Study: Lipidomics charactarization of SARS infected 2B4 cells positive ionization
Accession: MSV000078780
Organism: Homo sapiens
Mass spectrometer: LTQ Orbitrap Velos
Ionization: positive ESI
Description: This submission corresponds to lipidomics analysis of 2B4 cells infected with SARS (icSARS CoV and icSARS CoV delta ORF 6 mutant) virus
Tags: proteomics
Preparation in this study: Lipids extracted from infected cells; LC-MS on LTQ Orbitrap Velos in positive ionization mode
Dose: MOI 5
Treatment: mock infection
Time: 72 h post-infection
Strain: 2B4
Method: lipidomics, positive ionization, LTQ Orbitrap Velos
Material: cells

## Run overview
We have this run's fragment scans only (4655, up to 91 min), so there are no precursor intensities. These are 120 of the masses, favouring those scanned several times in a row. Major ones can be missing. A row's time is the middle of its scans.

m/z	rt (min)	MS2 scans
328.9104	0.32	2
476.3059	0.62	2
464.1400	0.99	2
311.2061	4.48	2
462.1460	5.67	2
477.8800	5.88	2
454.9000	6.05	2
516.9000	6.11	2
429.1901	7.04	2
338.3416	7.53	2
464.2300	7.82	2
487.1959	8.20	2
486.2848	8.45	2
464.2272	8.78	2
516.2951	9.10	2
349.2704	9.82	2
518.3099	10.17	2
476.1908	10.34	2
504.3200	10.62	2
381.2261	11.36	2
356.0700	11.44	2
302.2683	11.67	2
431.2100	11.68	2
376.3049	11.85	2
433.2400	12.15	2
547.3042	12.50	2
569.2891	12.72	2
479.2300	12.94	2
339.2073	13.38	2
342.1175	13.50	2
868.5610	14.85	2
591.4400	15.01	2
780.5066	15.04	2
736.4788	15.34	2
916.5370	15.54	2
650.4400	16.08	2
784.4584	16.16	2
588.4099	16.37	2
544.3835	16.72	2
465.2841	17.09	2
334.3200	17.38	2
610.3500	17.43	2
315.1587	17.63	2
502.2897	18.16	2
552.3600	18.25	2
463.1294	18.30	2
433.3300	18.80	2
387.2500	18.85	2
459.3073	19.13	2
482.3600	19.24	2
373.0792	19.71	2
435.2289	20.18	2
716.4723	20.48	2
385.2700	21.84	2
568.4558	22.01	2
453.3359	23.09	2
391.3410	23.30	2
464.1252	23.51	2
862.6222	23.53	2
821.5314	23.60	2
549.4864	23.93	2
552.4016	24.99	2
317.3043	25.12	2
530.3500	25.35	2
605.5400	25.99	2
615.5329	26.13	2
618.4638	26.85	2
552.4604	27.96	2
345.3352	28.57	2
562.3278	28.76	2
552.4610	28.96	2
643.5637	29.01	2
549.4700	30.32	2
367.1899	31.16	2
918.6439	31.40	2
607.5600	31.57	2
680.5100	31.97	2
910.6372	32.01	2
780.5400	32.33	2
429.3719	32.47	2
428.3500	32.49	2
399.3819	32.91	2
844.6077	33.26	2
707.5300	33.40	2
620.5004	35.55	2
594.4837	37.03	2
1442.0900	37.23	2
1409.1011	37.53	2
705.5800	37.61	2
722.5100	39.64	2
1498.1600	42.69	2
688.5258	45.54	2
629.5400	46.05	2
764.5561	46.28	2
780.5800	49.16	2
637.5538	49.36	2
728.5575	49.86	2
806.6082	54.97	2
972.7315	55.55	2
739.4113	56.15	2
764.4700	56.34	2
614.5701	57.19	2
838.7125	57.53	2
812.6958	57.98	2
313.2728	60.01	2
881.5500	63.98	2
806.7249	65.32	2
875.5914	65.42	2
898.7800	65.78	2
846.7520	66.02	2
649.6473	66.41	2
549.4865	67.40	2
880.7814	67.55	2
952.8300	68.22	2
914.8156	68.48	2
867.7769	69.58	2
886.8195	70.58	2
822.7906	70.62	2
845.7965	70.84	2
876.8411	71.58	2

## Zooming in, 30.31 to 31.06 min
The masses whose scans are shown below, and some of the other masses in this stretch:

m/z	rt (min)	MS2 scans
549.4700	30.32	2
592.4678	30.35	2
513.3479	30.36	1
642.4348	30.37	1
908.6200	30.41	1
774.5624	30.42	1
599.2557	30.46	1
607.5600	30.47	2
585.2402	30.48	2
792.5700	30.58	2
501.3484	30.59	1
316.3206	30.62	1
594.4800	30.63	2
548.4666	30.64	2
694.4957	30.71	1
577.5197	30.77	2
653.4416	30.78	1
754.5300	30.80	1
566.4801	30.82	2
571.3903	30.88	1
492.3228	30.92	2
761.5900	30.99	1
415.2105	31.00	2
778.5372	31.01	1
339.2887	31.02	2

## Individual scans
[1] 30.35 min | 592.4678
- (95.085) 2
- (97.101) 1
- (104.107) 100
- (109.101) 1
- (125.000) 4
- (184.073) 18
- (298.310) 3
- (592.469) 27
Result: Likely formula C32H66NO6P ([M+H]+, ion C32H67NO6P+). Confidence 0.98. Likely class: Glycerophospholipids.
Assigned peaks: 104.107: C5H14NO+; 184.073: C5H15NO4P+; 592.469: C32H67NO6P+ precursor

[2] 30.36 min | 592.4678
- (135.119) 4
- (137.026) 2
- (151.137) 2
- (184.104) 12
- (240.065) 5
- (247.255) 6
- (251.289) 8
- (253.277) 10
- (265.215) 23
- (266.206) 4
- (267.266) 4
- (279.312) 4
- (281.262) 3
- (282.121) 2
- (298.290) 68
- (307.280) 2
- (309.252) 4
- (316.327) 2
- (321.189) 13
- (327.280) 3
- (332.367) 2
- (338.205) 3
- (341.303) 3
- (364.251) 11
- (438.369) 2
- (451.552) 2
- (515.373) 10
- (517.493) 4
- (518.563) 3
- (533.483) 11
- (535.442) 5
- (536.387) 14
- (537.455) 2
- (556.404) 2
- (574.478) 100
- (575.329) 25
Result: The ion is C32H67NO6P+. A better scan would help confirm this.

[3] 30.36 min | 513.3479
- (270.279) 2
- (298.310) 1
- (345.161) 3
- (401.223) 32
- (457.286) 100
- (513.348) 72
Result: Tentative composition C32H50O3P+. Confidence 0.72.
Assigned peaks: 401.223: C24H34O3P+ (loss of C8H16); 457.286: C28H42O3P+ (loss of C4H8); 513.348: C32H50O3P+ precursor
Chance of each structure for C32H49O3P [M+H]+: CC(C)COp1oc2c(C(C)(C)C)cc(C(C)(C)C)cc2c2cc(C(C)(C)C)cc(C(C)(C)C)c2o1 (12%); CCCCOp1oc2c(C(C)(C)C)cc(C(C)(C)C)cc2c2cc(C(C)(C)C)cc(C(C)(C)C)c2o1 (in silico) (8%); CC(C)COp1oc2c(CC(C)C)cc(CC(C)C)cc2c2cc(CC(C)C)cc(CC(C)C)c2o1 (4%); something else (76%)

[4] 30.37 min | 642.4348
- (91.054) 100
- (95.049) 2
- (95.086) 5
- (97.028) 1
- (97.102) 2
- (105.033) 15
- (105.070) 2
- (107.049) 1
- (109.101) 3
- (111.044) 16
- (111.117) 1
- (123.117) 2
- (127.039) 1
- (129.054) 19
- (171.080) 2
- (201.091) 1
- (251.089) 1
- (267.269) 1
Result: Likely formula C38H56O7 ([M+NH4]+, ion C38H60NO7+). Confidence 0.97.
Assigned peaks: 91.054: C7H7+; 95.086: C7H11+; 105.033: C7H5O+; 111.044: C6H7O2+; 129.054: C6H9O3+
Chance of each structure for C38H56O7 [M+NH4]+: CCCCCCCCCCCCCCCCCC(=O)OCC(O)C1OC(c2ccccc2)OC2COC(c3ccccc3)OC21 (12%); CC(C)CCCCCCCCCCCCCCC(=O)OCC(O)C1OC(c2ccccc2)OC2COC(c3ccccc3)OC21 (4%); something else (84%)

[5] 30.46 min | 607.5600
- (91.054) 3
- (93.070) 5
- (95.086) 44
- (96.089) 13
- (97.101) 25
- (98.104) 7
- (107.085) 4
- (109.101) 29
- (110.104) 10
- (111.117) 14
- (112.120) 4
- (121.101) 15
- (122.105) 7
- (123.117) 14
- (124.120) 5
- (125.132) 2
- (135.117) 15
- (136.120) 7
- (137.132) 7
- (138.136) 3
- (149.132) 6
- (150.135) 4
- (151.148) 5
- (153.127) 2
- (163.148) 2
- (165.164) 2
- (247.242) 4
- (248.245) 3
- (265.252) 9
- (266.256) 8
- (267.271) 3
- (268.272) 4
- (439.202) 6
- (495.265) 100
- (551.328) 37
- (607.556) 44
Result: Low-mass fragments fit 151.148 C11H19+, 149.132 C11H17+, 137.132 C10H17+, 135.117 C10H15+, 123.117 C9H15+, 121.101 C9H13+, 111.117 C8H15+, 109.101 C8H13+, 97.101 C7H13+, 95.086 C7H11+, 93.070 C7H9+.

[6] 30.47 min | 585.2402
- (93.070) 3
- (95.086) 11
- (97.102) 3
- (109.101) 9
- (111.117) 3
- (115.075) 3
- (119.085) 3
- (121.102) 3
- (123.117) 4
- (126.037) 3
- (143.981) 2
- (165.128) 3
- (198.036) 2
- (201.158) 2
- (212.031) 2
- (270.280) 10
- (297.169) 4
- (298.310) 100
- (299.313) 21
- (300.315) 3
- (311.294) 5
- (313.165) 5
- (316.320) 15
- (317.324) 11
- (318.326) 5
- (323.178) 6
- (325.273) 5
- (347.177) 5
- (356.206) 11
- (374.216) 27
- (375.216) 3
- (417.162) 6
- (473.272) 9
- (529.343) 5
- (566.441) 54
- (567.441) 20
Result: Low-mass fragments fit 109.101 C8H13+, 95.086 C7H11+.

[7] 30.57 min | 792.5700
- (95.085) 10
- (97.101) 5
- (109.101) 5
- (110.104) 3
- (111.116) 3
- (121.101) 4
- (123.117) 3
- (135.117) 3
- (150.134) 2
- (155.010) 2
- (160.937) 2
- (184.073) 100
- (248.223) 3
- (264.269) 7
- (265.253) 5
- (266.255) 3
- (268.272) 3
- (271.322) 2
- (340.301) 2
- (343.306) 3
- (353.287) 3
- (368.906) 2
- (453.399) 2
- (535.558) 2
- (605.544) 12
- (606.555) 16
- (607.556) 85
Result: Low-mass fragments fit 109.101 C8H13+, 95.085 C7H11+.

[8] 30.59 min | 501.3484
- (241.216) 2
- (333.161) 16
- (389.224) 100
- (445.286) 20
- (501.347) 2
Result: Likely formula C31H49O3P ([M+H]+, ion C31H50O3P+). Confidence 0.97. Likely class: Benzene and substituted derivatives.
Assigned peaks: 333.161: C19H26O3P+ (loss of C12H24); 389.224: C23H34O3P+ (loss of C8H16); 445.286: C27H42O3P+ (loss of C4H8); 501.347: C31H50O3P+ precursor

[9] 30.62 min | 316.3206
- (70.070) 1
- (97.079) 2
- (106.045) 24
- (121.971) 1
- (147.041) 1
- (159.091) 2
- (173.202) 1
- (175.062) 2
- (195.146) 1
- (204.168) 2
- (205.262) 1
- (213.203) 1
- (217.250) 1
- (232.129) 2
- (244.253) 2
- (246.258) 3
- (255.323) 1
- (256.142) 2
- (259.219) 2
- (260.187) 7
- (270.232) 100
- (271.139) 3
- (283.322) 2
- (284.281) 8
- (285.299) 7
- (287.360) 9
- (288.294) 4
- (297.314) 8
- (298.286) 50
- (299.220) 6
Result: Tentative composition C19H42NO2+.

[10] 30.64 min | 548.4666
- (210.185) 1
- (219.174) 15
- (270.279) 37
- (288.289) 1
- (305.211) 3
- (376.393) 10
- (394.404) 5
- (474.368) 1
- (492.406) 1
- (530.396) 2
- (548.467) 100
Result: Tentative composition C34H62NO4+. A better scan would help confirm this. Confidence 0.69.
Assigned peaks: 219.174: C15H23O+; 270.279: C17H36NO+; 305.211: C19H29O3+; 376.393: C26H50N+ (loss of C8H12O4); 394.404: C26H52NO+ (loss of C8H10O3); 548.467: C34H62NO4+ precursor

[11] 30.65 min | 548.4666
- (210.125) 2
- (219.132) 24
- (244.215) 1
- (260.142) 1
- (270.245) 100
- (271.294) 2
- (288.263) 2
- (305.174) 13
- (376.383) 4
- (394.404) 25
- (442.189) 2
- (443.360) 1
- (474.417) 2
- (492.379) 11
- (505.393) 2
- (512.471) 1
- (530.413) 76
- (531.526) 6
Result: Tentative composition C34H62NO4+. A better scan would help confirm this.

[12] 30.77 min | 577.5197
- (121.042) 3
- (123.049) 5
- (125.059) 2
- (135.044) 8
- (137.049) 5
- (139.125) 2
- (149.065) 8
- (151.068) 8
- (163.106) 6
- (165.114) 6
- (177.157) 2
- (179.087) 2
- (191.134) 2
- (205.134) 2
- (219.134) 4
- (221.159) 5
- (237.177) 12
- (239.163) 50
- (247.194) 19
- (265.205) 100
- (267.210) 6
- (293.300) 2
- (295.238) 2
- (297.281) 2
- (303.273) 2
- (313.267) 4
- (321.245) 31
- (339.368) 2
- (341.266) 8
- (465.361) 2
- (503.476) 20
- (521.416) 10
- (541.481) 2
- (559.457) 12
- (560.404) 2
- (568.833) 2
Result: The ion is C37H69O4+. A better scan would help confirm this.

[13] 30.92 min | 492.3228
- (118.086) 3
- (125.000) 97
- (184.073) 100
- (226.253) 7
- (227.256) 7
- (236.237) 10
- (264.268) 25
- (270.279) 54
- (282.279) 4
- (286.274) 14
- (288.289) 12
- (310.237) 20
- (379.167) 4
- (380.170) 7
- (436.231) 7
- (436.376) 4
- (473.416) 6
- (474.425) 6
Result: Tentative composition C28H47NO4P+. Another ion of the same compound would help confirm this. Confidence 0.75.
Assigned peaks: 125.000: C2H6O4P+; 184.073: C5H15NO4P+; 226.253: C15H32N+; 236.237: C16H30N+; 264.268: C18H34N+; 270.279: C17H36NO+; 282.279: C18H36NO+

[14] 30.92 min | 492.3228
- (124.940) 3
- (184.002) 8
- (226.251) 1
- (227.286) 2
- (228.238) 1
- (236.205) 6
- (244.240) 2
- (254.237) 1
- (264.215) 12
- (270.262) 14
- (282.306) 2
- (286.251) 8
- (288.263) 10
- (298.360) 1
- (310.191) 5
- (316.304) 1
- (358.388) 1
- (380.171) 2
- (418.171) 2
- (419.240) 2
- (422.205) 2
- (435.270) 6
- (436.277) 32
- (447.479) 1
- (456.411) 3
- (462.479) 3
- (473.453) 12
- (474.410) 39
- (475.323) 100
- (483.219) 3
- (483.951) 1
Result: Tentative composition C28H47NO4P+. Another ion of the same compound would help confirm this.

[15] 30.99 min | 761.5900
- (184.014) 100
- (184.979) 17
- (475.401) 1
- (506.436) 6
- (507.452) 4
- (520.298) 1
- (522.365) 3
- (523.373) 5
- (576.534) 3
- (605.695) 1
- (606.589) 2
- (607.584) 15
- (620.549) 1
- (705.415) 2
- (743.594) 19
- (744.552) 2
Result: Tentative composition C42H83NO8P+. What was isolated is the M+1 isotope of that ion. Confidence 0.59.

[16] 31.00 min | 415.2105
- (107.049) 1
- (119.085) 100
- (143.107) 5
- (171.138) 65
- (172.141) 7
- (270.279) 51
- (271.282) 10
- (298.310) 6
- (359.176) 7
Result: Tentative composition C24H31O6+. A better scan would help confirm this. Confidence 0.69.
Assigned peaks: 119.085: C9H11+; 143.107: C8H15O2+; 171.138: C10H19O2+
Chance of each structure for C24H30O6 [M+H]+: Dimethyldibenzylidene sorbitol, Cc1ccc(C2OC3COC(c4ccc(C)c(C)c4)OC3C(C(O)CO)O2)cc1C (11%); CCc1ccc(C2OC3COC(c4ccc(CC)cc4)OC3C(C(O)CO)O2)cc1 (6%); something else (83%)

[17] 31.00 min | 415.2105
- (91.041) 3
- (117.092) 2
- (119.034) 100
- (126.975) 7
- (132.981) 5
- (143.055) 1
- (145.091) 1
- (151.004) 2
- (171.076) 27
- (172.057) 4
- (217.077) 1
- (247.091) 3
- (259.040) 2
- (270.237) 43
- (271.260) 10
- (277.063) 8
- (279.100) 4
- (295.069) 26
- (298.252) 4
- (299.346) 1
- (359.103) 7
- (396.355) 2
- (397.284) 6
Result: Tentative composition C24H31O6+. A better scan would help confirm this. Confidence 0.69.
Assigned peaks: 119.034: C4H7O4+
Chance of each structure for C24H30O6 [M+H]+: CCc1ccc(C2OC3COC(c4ccc(CC)cc4)OC3C(C(O)CO)O2)cc1 (11%); Dimethyldibenzylidene sorbitol, Cc1ccc(C2OC3COC(c4ccc(C)c(C)c4)OC3C(C(O)CO)O2)cc1C (6%); something else (83%)

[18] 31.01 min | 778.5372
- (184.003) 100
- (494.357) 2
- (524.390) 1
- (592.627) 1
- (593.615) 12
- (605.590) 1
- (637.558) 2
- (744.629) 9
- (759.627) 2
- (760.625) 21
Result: Likely the lipid PC 36:6 (C44H76NO8P, [M+H]+). Confidence 0.80.

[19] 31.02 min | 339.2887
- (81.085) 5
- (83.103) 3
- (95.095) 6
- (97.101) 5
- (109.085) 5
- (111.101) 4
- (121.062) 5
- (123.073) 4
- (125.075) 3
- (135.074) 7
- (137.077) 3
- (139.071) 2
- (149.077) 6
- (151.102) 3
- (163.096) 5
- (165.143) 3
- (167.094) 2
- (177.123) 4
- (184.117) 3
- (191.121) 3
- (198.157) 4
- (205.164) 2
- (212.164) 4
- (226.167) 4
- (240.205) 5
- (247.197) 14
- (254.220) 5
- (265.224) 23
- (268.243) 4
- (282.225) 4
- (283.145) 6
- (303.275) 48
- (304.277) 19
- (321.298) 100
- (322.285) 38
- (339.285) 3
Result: The ion is C21H39O3+. A better scan would help confirm this. Much of the strong signal is not assigned to this ion.

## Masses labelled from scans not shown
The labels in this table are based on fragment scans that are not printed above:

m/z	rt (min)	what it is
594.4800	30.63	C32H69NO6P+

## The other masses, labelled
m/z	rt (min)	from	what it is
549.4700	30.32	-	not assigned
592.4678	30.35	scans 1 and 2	probably C32H66NO6P [M+H]+
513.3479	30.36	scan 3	tentatively C32H50O3P+
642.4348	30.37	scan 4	probably C38H56O7 [M+NH4]+
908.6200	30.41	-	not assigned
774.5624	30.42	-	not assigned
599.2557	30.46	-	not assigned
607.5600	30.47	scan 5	not assigned
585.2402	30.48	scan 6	not assigned
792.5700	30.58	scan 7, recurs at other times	not assigned (perhaps background, or a peak's tail)
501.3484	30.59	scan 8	probably C31H49O3P [M+H]+
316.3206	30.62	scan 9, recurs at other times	tentatively C19H42NO2+ (perhaps background, or a peak's tail)
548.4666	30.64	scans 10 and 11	tentatively C34H62NO4+
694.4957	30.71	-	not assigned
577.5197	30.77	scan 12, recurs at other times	probably C37H69O4+ (perhaps background, or a peak's tail)
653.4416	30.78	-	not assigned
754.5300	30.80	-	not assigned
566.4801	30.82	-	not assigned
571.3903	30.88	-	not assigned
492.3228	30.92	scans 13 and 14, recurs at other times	tentatively C28H47NO4P+ (perhaps background, or a peak's tail)
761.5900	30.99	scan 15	perhaps an isotope peak of C42H83NO8P+
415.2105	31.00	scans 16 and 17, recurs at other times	tentatively C24H31O6+ (perhaps background, or a peak's tail)
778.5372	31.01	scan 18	likely PC 36:6, C44H76NO8P [M+H]+
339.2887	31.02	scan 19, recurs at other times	probably C21H39O3+ (the spectrum may be mixed) (perhaps background, or a peak's tail)